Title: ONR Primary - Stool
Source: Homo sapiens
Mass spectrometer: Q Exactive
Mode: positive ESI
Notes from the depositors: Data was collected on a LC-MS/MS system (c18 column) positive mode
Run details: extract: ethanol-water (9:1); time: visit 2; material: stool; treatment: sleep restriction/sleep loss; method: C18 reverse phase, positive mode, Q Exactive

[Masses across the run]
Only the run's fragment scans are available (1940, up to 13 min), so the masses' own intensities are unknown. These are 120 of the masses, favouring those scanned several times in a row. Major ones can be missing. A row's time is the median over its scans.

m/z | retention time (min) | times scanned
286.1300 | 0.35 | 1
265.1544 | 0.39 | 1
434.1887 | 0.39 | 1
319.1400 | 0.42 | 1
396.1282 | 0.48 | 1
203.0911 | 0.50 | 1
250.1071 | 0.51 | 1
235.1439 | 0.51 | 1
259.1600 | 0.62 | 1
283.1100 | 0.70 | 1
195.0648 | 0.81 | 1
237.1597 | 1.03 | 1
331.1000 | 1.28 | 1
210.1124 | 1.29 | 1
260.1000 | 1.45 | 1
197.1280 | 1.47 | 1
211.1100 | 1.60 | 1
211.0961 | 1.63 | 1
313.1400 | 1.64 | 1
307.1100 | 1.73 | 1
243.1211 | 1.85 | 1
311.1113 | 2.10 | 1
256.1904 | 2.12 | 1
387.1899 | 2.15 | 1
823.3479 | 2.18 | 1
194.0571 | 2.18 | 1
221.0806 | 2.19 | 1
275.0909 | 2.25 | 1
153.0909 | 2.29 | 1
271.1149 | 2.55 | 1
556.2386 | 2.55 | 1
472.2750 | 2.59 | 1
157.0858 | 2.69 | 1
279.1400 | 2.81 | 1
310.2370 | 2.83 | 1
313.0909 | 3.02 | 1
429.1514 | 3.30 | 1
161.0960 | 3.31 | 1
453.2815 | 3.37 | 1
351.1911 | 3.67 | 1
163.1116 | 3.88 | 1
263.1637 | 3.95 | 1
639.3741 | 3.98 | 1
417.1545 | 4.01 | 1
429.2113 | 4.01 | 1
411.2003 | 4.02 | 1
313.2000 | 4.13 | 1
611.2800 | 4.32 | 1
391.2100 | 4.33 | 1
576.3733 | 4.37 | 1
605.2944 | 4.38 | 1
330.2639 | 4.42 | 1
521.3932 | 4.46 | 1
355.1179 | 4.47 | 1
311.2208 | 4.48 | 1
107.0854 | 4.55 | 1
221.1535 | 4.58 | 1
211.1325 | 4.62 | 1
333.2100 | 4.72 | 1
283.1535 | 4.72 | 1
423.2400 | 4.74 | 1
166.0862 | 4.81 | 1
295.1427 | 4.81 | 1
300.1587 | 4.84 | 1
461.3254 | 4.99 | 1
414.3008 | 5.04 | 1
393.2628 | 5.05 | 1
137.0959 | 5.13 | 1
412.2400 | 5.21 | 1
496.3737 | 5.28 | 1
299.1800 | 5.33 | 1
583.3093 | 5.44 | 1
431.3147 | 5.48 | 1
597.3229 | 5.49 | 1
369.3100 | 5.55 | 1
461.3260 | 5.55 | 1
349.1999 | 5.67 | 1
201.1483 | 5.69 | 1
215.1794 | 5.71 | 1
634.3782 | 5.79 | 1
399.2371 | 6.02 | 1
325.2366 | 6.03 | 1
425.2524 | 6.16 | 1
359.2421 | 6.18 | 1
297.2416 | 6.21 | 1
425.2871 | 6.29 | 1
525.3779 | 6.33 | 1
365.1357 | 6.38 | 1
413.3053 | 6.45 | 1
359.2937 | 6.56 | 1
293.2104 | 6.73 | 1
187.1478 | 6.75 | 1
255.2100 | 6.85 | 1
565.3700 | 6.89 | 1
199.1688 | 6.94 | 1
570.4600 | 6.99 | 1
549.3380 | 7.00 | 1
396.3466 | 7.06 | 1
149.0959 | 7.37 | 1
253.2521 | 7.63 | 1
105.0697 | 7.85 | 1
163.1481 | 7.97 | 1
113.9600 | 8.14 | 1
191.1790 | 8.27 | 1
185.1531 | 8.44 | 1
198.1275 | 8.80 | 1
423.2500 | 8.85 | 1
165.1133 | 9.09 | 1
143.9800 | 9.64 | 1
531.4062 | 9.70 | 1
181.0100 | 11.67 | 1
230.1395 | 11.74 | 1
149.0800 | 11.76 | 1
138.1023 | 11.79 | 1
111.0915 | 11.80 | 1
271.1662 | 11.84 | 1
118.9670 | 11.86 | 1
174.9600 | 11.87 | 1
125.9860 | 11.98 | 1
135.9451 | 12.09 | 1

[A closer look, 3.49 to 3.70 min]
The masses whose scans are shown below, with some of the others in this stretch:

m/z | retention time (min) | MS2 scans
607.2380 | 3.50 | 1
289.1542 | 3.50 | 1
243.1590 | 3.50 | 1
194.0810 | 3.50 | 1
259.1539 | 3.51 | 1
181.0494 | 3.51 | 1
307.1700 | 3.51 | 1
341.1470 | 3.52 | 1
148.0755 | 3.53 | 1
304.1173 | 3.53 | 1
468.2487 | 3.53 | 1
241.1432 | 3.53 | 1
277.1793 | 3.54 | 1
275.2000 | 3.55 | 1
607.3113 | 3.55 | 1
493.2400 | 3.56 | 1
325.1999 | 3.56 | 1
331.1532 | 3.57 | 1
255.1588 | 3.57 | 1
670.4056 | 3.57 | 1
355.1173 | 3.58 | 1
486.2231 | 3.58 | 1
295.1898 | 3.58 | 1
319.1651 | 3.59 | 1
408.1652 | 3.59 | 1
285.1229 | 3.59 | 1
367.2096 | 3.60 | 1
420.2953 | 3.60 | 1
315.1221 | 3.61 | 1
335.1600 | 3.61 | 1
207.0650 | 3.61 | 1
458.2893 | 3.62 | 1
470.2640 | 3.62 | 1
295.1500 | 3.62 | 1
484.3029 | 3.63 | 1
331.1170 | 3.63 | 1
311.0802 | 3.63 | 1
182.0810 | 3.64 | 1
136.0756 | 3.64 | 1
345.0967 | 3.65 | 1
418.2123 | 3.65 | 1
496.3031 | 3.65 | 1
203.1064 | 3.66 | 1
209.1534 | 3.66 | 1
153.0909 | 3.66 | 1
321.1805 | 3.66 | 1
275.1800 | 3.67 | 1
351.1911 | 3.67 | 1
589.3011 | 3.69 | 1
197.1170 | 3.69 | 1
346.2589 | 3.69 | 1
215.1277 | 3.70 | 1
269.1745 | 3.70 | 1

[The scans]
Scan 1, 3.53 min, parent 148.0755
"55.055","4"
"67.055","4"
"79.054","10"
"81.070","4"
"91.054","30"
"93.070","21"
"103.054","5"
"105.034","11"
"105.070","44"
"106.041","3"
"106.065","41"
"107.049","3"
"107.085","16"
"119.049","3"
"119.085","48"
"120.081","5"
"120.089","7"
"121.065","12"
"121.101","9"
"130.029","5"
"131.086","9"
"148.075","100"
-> Ion formula C9H10NO+; adduct and structure open.
Peaks: m/z 55.055 C4H7+; m/z 67.055 C5H7+; m/z 79.054 C6H7+; m/z 81.070 C6H9+; m/z 91.054 C7H7+; m/z 93.070 C7H9+; m/z 103.054 C8H7+; m/z 105.034 C7H5O+; m/z 105.070 C8H9+; m/z 106.065 C7H8N+; m/z 107.049 C7H7O+; m/z 119.049 C8H7O+; m/z 120.081 C8H10N+; m/z 121.065 C8H9O+; m/z 148.075 C9H10NO+ (precursor)

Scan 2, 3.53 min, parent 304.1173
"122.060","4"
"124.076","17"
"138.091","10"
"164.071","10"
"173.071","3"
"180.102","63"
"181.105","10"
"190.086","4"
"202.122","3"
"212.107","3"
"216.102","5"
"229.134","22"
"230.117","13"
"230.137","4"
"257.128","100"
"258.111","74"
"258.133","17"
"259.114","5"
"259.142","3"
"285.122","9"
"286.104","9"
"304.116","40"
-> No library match. Formula: undetermined. Neutral losses: CH2O2 to 258.111, C2H2O3 to 230.117. Low-mass fragments fit 138.091 C8H12NO+, 124.076 C7H10NO+.

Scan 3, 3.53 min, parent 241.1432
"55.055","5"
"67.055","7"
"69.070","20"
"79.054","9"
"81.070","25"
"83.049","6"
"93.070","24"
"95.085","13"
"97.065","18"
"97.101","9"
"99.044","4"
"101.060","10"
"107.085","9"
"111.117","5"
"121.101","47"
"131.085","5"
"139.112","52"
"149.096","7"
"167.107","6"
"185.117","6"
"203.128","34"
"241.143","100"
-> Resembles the [M+H-H2O]+ spectrum of 10-Methoxy-10-oxodecanoic acid (COC(=O)CCCCCCCCC(=O)O, m/z 199.1329); the precursor differs by +C2H2O. That gives C13H21O4+. Treat the relationship as a lead only.
Peaks: m/z 55.055 C4H7+; m/z 67.055 C5H7+; m/z 69.070 C5H9+; m/z 79.054 C6H7+; m/z 81.070 C6H9+; m/z 83.049 C5H7O+; m/z 93.070 C7H9+; m/z 95.085 C7H11+; m/z 97.065 C6H9O+; m/z 97.101 C7H13+; m/z 99.044 C5H7O2+; m/z 101.060 C5H9O2+; m/z 107.085 C8H11+; m/z 111.117 C8H15+; m/z 131.085 C10H11+; m/z 139.112 C9H15O+; m/z 149.096 C10H13O+; m/z 241.143 C13H21O4+ (precursor)

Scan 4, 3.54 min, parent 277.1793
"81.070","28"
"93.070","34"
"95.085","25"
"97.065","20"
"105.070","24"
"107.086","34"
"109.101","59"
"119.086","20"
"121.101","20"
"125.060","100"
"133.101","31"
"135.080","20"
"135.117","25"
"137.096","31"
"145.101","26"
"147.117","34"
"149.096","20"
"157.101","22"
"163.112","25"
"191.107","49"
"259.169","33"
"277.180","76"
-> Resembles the [M+H-H2O]+ spectrum of 2-Methyl-6-methylidene-9-propan-2-yl-11-oxatricyclo[6.2.1.01,5]undecan-8-ol (C=C1CC2(O)OC3(CC2C(C)C)C(C)CCC13, m/z 219.1743); the precursor differs by +C2H2O2. Ion formula C17H25O3+. Treat the relationship as a lead only.
Peaks: m/z 81.070 C6H9+; m/z 93.070 C7H9+; m/z 95.085 C7H11+; m/z 97.065 C6H9O+; m/z 105.070 C8H9+; m/z 107.086 C8H11+; m/z 109.101 C8H13+; m/z 119.086 C9H11+; m/z 125.060 C7H9O2+; m/z 133.101 C10H13+; m/z 135.080 C9H11O+; m/z 135.117 C10H15+; m/z 137.096 C9H13O+; m/z 145.101 C11H13+; m/z 147.117 C11H15+; m/z 149.096 C10H13O+; m/z 163.112 C11H15O+; m/z 191.107 C12H15O2+; m/z 259.169 C17H23O2+; m/z 277.180 C17H25O3+ (precursor)

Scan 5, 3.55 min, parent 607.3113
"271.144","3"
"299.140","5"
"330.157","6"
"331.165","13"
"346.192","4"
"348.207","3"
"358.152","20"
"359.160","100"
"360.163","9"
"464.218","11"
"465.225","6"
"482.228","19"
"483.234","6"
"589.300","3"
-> Likely formula C33H42N4O7 ([M+H]+, ion C33H43N4O7+). Likely class: Tetrapyrroles and derivatives.
Peaks: m/z 299.140 C17H19N2O3+; m/z 331.165 C18H23N2O4+; m/z 346.192 C22H24N3O+; m/z 358.152 C19H22N2O5+•; m/z 359.160 C19H23N2O5+; m/z 464.218 C26H30N3O5+; m/z 482.228 C26H32N3O6+

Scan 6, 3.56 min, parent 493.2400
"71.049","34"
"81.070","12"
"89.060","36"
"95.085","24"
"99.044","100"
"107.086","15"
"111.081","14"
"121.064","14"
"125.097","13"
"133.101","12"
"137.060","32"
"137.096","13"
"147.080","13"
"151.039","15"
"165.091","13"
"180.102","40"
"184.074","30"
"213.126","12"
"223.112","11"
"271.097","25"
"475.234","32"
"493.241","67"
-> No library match. Formula: undetermined. Low-mass fragments fit 137.096 C9H13O+, 137.060 C8H9O2+, 133.101 C10H13+, 125.097 C8H13O+, 121.064 C8H9O+, 111.081 C7H11O+, 107.086 C8H11+, 99.044 C5H7O2+, 95.085 C7H11+, 89.060 C4H9O2+, 81.070 C6H9+, 71.049 C4H7O+.

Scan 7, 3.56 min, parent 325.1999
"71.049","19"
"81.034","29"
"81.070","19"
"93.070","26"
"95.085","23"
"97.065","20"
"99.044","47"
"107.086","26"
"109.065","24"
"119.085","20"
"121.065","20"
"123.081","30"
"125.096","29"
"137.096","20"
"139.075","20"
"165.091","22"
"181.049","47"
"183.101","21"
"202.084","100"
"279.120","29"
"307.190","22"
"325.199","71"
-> Ion formula probably C18H29O5+.
Peaks: m/z 71.049 C4H7O+; m/z 81.034 C5H5O+; m/z 81.070 C6H9+; m/z 93.070 C7H9+; m/z 95.085 C7H11+; m/z 97.065 C6H9O+; m/z 99.044 C5H7O2+; m/z 107.086 C8H11+; m/z 109.065 C7H9O+; m/z 119.085 C9H11+; m/z 121.065 C8H9O+; m/z 123.081 C8H11O+; m/z 125.096 C8H13O+; m/z 137.096 C9H13O+; m/z 139.075 C8H11O2+; m/z 165.091 C10H13O2+; m/z 181.049 C9H9O4+; m/z 183.101 C10H15O3+; m/z 307.190 C18H27O4+; m/z 325.199 C18H29O5+ (precursor)

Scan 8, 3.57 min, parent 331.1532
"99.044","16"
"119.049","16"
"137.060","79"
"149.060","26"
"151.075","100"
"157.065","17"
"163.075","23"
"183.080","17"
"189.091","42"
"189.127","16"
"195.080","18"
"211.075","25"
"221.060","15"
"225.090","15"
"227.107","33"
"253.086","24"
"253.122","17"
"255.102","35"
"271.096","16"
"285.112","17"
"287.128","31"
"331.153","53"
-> Ion formula C19H23O5+; adduct and structure open.
Peaks: m/z 99.044 C5H7O2+; m/z 119.049 C8H7O+; m/z 137.060 C8H9O2+; m/z 149.060 C9H9O2+; m/z 151.075 C9H11O2+; m/z 157.065 C11H9O+; m/z 163.075 C10H11O2+; m/z 183.080 C13H11O+; m/z 189.091 C12H13O2+; m/z 189.127 C13H17O+; m/z 195.080 C14H11O+; m/z 211.075 C14H11O2+; m/z 225.090 C15H13O2+; m/z 227.107 C15H15O2+; m/z 253.086 C16H13O3+; m/z 253.122 C17H17O2+; m/z 255.102 C16H15O3+; m/z 271.096 C16H15O4+; m/z 285.112 C17H17O4+; m/z 287.128 C17H19O4+; m/z 331.153 C19H23O5+ (precursor)

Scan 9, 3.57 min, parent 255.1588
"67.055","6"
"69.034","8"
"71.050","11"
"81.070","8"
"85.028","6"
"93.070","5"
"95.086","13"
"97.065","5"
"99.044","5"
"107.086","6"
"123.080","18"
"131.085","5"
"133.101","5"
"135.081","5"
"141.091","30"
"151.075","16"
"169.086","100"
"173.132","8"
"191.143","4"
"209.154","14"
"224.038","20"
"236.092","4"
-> Ion formula C14H23O4+; adduct and structure open.
Peaks: m/z 67.055 C5H7+; m/z 69.034 C4H5O+; m/z 71.050 C4H7O+; m/z 81.070 C6H9+; m/z 85.028 C4H5O2+; m/z 93.070 C7H9+; m/z 95.086 C7H11+; m/z 97.065 C6H9O+; m/z 99.044 C5H7O2+; m/z 107.086 C8H11+; m/z 123.080 C8H11O+; m/z 131.085 C10H11+; m/z 133.101 C10H13+; m/z 135.081 C9H11O+; m/z 141.091 C8H13O2+; m/z 151.075 C9H11O2+; m/z 169.086 C9H13O3+; m/z 173.132 C13H17+; m/z 191.143 C13H19O+; m/z 209.154 C13H21O2+

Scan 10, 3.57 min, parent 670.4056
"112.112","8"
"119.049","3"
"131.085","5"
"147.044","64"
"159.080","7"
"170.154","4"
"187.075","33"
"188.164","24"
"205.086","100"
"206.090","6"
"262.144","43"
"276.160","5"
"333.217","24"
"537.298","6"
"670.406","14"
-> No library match. Tentative formulas, best first: C37H56N3O8+ 0.23. Low-mass fragments fit 131.085 C10H11+, 112.112 C7H14N+.

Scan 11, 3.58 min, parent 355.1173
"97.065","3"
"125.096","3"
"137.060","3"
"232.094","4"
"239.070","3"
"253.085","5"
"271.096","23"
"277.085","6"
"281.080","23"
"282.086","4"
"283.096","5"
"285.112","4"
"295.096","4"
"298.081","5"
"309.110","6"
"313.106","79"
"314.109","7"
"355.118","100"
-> Ion formula C20H19O6+; adduct and structure open.
Peaks: m/z 253.085 C16H13O3+; m/z 271.096 C16H15O4+; m/z 277.085 C18H13O3+; m/z 281.080 C17H13O4+; m/z 283.096 C17H15O4+; m/z 285.112 C17H17O4+; m/z 295.096 C18H15O4+; m/z 313.106 C18H17O5+; m/z 355.118 C20H19O6+ (precursor)

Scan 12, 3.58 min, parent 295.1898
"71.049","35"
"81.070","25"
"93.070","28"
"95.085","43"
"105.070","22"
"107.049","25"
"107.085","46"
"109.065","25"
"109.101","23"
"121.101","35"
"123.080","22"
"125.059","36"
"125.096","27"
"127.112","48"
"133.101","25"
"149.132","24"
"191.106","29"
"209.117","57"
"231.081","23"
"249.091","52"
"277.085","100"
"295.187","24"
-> Likely formula C17H26O4 ([M+H]+, ion C17H27O4+).
Peaks: m/z 71.049 C4H7O+; m/z 81.070 C6H9+; m/z 93.070 C7H9+; m/z 95.085 C7H11+; m/z 105.070 C8H9+; m/z 107.049 C7H7O+; m/z 107.085 C8H11+; m/z 109.065 C7H9O+; m/z 109.101 C8H13+; m/z 123.080 C8H11O+; m/z 125.059 C7H9O2+; m/z 125.096 C8H13O+; m/z 127.112 C8H15O+; m/z 133.101 C10H13+; m/z 149.132 C11H17+; m/z 191.106 C12H15O2+; m/z 209.117 C12H17O3+

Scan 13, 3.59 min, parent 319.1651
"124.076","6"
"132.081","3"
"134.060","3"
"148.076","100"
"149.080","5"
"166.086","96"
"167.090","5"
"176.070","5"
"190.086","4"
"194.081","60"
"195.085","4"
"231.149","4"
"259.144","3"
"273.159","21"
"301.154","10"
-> Likely formula C17H22N2O4 ([M+H]+, ion C17H23N2O4+).
Peaks: m/z 124.076 C7H10NO+; m/z 148.076 C9H10NO+; m/z 166.086 C9H12NO2+; m/z 176.070 C10H10NO2+; m/z 194.081 C10H12NO3+; m/z 273.159 C16H21N2O2+; m/z 301.154 C17H21N2O3+

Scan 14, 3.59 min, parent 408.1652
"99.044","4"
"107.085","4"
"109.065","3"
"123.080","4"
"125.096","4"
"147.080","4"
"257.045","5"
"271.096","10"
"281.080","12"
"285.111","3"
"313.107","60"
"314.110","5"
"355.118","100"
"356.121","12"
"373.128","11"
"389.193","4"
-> [M+NH4]+ of C20H22O8; best candidate, uncertain: COc1cc(CCC(=O)O)cc(-c2cc(CCC(=O)O)cc(OC)c2O)c1O. Likely class: Phenylpropanoic acids.
Possible structures for C20H22O8 [M+NH4]+ (probability): COc1cc(CCC(=O)O)cc(-c2cc(CCC(=O)O)cc(OC)c2O)c1O (0.61); none of these (0.39)
Peaks: m/z 125.096 C8H13O+; m/z 271.096 C16H15O4+; m/z 281.080 C17H13O4+; m/z 313.107 C18H17O5+; m/z 355.118 C20H19O6+; m/z 373.128 C20H21O7+

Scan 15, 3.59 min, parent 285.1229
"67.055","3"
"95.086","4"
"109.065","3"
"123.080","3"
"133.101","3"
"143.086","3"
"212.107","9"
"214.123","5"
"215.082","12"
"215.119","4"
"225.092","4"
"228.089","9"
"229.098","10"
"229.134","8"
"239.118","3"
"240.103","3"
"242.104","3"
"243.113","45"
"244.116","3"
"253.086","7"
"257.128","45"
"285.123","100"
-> Ion formula C16H17N2O3+; adduct and structure open.
Peaks: m/z 67.055 C5H7+; m/z 95.086 C7H11+; m/z 109.065 C7H9O+; m/z 123.080 C8H11O+; m/z 133.101 C10H13+; m/z 143.086 C11H11+; m/z 212.107 C14H14NO+; m/z 214.123 C14H16NO+; m/z 215.082 C12H11N2O2+; m/z 215.119 C13H15N2O+; m/z 228.089 C13H12N2O2+•; m/z 229.134 C14H17N2O+; m/z 239.118 C15H15N2O+; m/z 240.103 C15H14NO2+; m/z 243.113 C14H15N2O2+; m/z 257.128 C15H17N2O2+; m/z 285.123 C16H17N2O3+ (precursor)

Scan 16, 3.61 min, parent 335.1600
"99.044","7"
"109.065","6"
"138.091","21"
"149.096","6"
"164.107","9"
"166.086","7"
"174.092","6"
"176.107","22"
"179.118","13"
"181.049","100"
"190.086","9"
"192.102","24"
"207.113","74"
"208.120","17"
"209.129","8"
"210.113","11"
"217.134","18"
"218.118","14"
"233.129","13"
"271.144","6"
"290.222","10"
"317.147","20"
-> Likely formula C17H22N2O5 ([M+H]+, ion C17H23N2O5+).
Peaks: m/z 99.044 C5H7O2+; m/z 109.065 C7H9O+; m/z 138.091 C8H12NO+; m/z 149.096 C10H13O+; m/z 164.107 C10H14NO+; m/z 166.086 C9H12NO2+; m/z 174.092 C11H12NO+; m/z 176.107 C11H14NO+; m/z 179.118 C10H15N2O+; m/z 181.049 C9H9O4+; m/z 190.086 C11H12NO2+; m/z 192.102 C11H14NO2+; m/z 207.113 C11H15N2O2+; m/z 208.120 C11H16N2O2+•; m/z 209.129 C11H17N2O2+; m/z 210.113 C11H16NO3+; m/z 217.134 C13H17N2O+; m/z 218.118 C13H16NO2+; m/z 233.129 C13H17N2O2+; m/z 271.144 C16H19N2O2+

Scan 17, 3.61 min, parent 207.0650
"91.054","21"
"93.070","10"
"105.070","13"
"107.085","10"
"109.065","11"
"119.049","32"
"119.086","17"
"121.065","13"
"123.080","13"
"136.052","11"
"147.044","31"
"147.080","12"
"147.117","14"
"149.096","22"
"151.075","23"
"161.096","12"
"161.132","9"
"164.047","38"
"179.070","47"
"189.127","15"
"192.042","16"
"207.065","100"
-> Ion formula C11H11O4+; adduct and structure open.
Peaks: m/z 91.054 C7H7+; m/z 93.070 C7H9+; m/z 105.070 C8H9+; m/z 107.085 C8H11+; m/z 109.065 C7H9O+; m/z 119.049 C8H7O+; m/z 119.086 C9H11+; m/z 121.065 C8H9O+; m/z 123.080 C8H11O+; m/z 136.052 C8H8O2+•; m/z 147.044 C9H7O2+; m/z 151.075 C9H11O2+; m/z 164.047 C9H8O3+•; m/z 179.070 C10H11O3+; m/z 192.042 C10H8O4+•; m/z 207.065 C11H11O4+ (precursor)

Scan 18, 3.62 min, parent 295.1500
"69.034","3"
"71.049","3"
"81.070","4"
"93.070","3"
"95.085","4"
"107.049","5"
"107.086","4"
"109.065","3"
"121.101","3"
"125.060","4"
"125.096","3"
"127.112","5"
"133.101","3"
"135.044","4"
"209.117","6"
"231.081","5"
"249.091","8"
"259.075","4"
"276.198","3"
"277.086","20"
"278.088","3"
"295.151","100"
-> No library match. Formula: undetermined. Low-mass fragments fit 133.101 C10H13+, 127.112 C8H15O+, 125.096 C8H13O+, 125.060 C7H9O2+, 109.065 C7H9O+, 107.086 C8H11+, 95.085 C7H11+, 93.070 C7H9+, 81.070 C6H9+, 71.049 C4H7O+, 69.034 C4H5O+.

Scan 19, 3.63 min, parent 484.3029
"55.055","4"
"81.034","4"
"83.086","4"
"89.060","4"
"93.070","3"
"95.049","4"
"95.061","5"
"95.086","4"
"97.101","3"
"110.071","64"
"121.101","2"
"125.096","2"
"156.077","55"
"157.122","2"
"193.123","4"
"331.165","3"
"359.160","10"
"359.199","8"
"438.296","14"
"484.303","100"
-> Likely formula C24H41N3O7 ([M+H]+, ion C24H42N3O7+). Likely class: Carboxylic acids and derivatives.
Possible structures for C24H41N3O7 [M+H]+ (probability): CC(CCCCCCCCCC(=O)NC(Cc1cnc[nH]1)C(=O)O)OC1OC(C)C(O)CC1O (in silico) (0.11); none of these (0.89)
Peaks: m/z 55.055 C4H7+; m/z 81.034 C5H5O+; m/z 83.086 C6H11+; m/z 93.070 C7H9+; m/z 95.049 C6H7O+; m/z 95.061 C5H7N2+; m/z 95.086 C7H11+; m/z 97.101 C7H13+; m/z 110.071 C5H8N3+; m/z 156.077 C6H10N3O2+; m/z 193.123 C12H17O2+; m/z 438.296 C23H40N3O5+; m/z 484.303 C24H42N3O7+ (precursor)

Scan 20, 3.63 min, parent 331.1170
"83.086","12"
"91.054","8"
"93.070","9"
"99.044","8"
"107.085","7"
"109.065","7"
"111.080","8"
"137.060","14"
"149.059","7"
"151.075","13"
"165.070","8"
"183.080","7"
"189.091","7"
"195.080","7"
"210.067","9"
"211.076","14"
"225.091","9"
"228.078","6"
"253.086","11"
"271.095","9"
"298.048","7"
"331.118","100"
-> Likely formula C18H18O6 ([M+H]+, ion C18H19O6+). This scan alone may not settle the call.
Possible structures for C18H18O6 [M+H]+ (probability): Ficusal, COc1cc(C2Oc3c(OC)cc(C=O)cc3C2CO)ccc1O (0.08); COc1cc(CCc2cc(C=O)c(O)c(OC)c2)cc(C=O)c1O (0.04); COc1cc(O)cc(C2Oc3c(OC)cc(C=O)cc3C2CO)c1 (0.03); none of these (0.85)
Peaks: m/z 83.086 C6H11+; m/z 91.054 C7H7+; m/z 93.070 C7H9+; m/z 99.044 C5H7O2+; m/z 107.085 C8H11+; m/z 109.065 C7H9O+; m/z 111.080 C7H11O+; m/z 137.060 C8H9O2+; m/z 149.059 C9H9O2+; m/z 151.075 C9H11O2+; m/z 165.070 C13H9+; m/z 183.080 C13H11O+; m/z 189.091 C12H13O2+; m/z 195.080 C14H11O+; m/z 210.067 C14H10O2+•; m/z 211.076 C14H11O2+; m/z 225.091 C15H13O2+; m/z 228.078 C14H12O3+•; m/z 253.086 C16H13O3+; m/z 331.118 C18H19O6+ (precursor)

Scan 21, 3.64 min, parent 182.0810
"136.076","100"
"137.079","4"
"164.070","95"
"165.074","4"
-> Ion formula C9H12NO3+; adduct and structure open.
Peaks: m/z 136.076 C8H10NO+; m/z 164.070 C9H10NO2+

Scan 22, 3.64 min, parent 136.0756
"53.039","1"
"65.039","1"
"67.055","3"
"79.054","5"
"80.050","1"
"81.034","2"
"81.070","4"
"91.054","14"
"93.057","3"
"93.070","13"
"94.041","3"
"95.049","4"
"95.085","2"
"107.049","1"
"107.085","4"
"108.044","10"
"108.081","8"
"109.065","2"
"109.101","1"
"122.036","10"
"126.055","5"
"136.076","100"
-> Ion formula C8H10NO+; adduct and structure open. This scan alone may not settle the call.
Peaks: m/z 53.039 C4H5+; m/z 65.039 C5H5+; m/z 67.055 C5H7+; m/z 79.054 C6H7+; m/z 80.050 C5H6N+; m/z 81.034 C5H5O+; m/z 81.070 C6H9+; m/z 91.054 C7H7+; m/z 93.070 C7H9+; m/z 94.041 C6H6O+•; m/z 95.049 C6H7O+; m/z 107.049 C7H7O+; m/z 108.044 C6H6NO+; m/z 108.081 C7H10N+; m/z 109.065 C7H9O+; m/z 136.076 C8H10NO+ (precursor)

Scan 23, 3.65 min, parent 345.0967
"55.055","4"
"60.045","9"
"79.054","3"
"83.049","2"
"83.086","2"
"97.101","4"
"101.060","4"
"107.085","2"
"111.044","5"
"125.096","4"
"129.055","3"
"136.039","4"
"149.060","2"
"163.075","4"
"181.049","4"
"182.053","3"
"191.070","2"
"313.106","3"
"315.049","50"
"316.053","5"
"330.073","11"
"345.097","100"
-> Likely formula C18H16O7 ([M+H]+, ion C18H17O7+).
Peaks: m/z 55.055 C4H7+; m/z 79.054 C6H7+; m/z 101.060 C5H9O2+; m/z 107.085 C8H11+; m/z 111.044 C6H7O2+; m/z 129.055 C6H9O3+; m/z 149.060 C9H9O2+; m/z 163.075 C10H11O2+; m/z 181.049 C9H9O4+; m/z 315.049 C16H11O7+; m/z 330.073 C17H14O7+•; m/z 345.097 C18H17O7+ (precursor)

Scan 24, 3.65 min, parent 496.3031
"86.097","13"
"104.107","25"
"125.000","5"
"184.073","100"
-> [M+H]+ of PC 15:0, C23H46NO8P.
Peaks: m/z 86.097 C5H12N+; m/z 104.107 C5H14NO+; m/z 125.000 C2H6O4P+; m/z 184.073 C5H15NO4P+

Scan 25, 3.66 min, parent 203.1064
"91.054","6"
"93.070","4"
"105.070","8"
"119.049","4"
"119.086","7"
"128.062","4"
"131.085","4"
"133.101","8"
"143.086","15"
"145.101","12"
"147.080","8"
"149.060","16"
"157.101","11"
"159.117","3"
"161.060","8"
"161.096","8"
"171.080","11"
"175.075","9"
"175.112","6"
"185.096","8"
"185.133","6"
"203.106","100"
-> Ion formula C13H15O2+; adduct and structure open.
Peaks: m/z 91.054 C7H7+; m/z 93.070 C7H9+; m/z 105.070 C8H9+; m/z 119.049 C8H7O+; m/z 119.086 C9H11+; m/z 128.062 C10H8+•; m/z 131.085 C10H11+; m/z 133.101 C10H13+; m/z 143.086 C11H11+; m/z 145.101 C11H13+; m/z 147.080 C10H11O+; m/z 149.060 C9H9O2+; m/z 157.101 C12H13+; m/z 159.117 C12H15+; m/z 161.060 C10H9O2+; m/z 161.096 C11H13O+; m/z 171.080 C12H11O+; m/z 175.075 C11H11O2+; m/z 175.112 C12H15O+; m/z 185.096 C13H13O+; m/z 203.106 C13H15O2+ (precursor)

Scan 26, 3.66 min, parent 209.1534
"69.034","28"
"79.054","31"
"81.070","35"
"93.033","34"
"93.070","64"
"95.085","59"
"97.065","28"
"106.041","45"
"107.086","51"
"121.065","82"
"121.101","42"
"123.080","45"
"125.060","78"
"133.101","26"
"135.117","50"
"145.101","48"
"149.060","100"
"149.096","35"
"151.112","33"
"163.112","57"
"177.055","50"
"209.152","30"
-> Likely formula C13H20O2 ([M+H]+, ion C13H21O2+).
Peaks: m/z 69.034 C4H5O+; m/z 79.054 C6H7+; m/z 81.070 C6H9+; m/z 93.033 C6H5O+; m/z 93.070 C7H9+; m/z 95.085 C7H11+; m/z 97.065 C6H9O+; m/z 106.041 C7H6O+•; m/z 107.086 C8H11+; m/z 121.065 C8H9O+; m/z 123.080 C8H11O+; m/z 125.060 C7H9O2+; m/z 133.101 C10H13+; m/z 135.117 C10H15+; m/z 145.101 C11H13+; m/z 149.096 C10H13O+; m/z 151.112 C10H15O+; m/z 163.112 C11H15O+; m/z 209.152 C13H21O2+ (precursor)

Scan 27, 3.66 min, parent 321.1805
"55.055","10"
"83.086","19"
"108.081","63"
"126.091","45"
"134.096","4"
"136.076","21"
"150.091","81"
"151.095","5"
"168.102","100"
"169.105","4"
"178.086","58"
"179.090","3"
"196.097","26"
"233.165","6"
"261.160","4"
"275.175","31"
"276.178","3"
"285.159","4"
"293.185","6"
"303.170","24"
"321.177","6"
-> Likely formula C17H24N2O4 ([M+H]+, ion C17H25N2O4+).
Peaks: m/z 55.055 C4H7+; m/z 83.086 C6H11+; m/z 108.081 C7H10N+; m/z 126.091 C7H12NO+; m/z 134.096 C9H12N+; m/z 136.076 C8H10NO+; m/z 150.091 C9H12NO+; m/z 168.102 C9H14NO2+; m/z 178.086 C10H12NO2+; m/z 196.097 C10H14NO3+; m/z 233.165 C14H21N2O+; m/z 275.175 C16H23N2O2+; m/z 293.185 C16H25N2O3+; m/z 303.170 C17H23N2O3+; m/z 321.177 C17H25N2O4+ (precursor)

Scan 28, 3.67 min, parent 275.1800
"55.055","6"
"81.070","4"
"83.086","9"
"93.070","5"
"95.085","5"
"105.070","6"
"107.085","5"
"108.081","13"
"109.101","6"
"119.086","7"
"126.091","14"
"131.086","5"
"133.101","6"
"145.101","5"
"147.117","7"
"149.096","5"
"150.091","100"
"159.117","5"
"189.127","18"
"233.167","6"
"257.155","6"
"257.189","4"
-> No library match. Formula: undetermined. Low-mass fragments fit 145.101 C11H13+, 126.091 C7H12NO+, 119.086 C9H11+, 109.101 C8H13+, 105.070 C8H9+, 95.085 C7H11+, 83.086 C6H11+, 55.055 C4H7+.

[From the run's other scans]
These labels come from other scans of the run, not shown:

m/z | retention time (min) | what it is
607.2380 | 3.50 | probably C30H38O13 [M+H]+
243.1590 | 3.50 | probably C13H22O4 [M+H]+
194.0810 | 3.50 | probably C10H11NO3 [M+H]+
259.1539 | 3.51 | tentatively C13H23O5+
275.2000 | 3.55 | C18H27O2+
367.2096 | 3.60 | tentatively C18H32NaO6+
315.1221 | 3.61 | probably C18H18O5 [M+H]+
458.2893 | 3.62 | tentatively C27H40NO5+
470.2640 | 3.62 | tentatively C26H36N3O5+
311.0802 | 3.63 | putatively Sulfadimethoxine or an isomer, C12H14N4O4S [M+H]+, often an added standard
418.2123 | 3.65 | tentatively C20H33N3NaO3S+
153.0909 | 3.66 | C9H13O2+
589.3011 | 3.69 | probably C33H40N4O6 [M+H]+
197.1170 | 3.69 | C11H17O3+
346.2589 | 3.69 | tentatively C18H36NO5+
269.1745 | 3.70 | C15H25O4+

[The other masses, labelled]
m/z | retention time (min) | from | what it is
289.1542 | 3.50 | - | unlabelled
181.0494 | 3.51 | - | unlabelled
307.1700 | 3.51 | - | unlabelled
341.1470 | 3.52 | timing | probably [M+Na]+ of the molecule that gives 319.1651 (C17H22N2O4)
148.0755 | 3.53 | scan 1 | C9H10NO+
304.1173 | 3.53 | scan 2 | unlabelled
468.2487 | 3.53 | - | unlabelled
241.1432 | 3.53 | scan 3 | C13H21O4+
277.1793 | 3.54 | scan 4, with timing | probably [M+H-H2O]+ of the molecule that gives 295.1898 (C17H26O4)
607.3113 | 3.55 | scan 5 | probably C33H42N4O7 [M+H]+
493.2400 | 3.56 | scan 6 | unlabelled
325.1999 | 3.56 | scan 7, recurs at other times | tentatively C18H29O5+ (perhaps background, or a peak's tail)
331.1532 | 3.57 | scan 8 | C19H23O5+
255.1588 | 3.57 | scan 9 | C14H23O4+
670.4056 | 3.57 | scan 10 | unlabelled
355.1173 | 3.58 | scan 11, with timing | probably [M+H-2H2O]+ of the molecule that gives 408.1652 (C20H22O8)
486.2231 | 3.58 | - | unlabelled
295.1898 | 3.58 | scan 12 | probably C17H26O4 [M+H]+
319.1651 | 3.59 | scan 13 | probably C17H22N2O4 [M+H]+
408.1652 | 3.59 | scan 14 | tentatively COc1cc(CCC(=O)O)cc(-c2cc(CCC(=O)O)cc(OC)c2O)c1O, C20H22O8 [M+NH4]+
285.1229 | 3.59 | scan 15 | C16H17N2O3+
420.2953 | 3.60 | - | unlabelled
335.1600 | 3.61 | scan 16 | probably C17H22N2O5 [M+H]+
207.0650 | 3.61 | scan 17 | C11H11O4+
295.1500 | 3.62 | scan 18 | unlabelled
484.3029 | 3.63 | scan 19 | probably C24H41N3O7 [M+H]+
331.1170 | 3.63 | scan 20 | probably C18H18O6 [M+H]+
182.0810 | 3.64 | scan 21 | C9H12NO3+
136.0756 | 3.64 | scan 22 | probably C8H10NO+
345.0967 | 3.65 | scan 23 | probably C18H16O7 [M+H]+
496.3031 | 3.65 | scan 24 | PC 15:0, C23H46NO8P [M+H]+
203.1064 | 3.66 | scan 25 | C13H15O2+
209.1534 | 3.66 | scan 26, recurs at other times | probably C13H20O2 [M+H]+ (perhaps background, or a peak's tail)
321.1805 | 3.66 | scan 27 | probably C17H24N2O4 [M+H]+
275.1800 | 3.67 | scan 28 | unlabelled
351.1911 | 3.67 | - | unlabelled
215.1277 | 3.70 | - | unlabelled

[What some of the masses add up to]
- At 3.58 min, 2 masses probably come from one molecule, C17H26O4: 295.1898 [M+H]+ and 277.1793 [M+H-H2O]+.
- At 3.59 min, 2 masses probably come from one molecule, C17H22N2O4: 319.1651 [M+H]+ and 341.1470 [M+Na]+.
- At 3.59 min, 2 masses probably come from one molecule, tentatively COc1cc(CCC(=O)O)cc(-c2cc(CCC(=O)O)cc(OC)c2O)c1O (C20H22O8): 408.1652 [M+NH4]+ and 355.1173 [M+H-2H2O]+.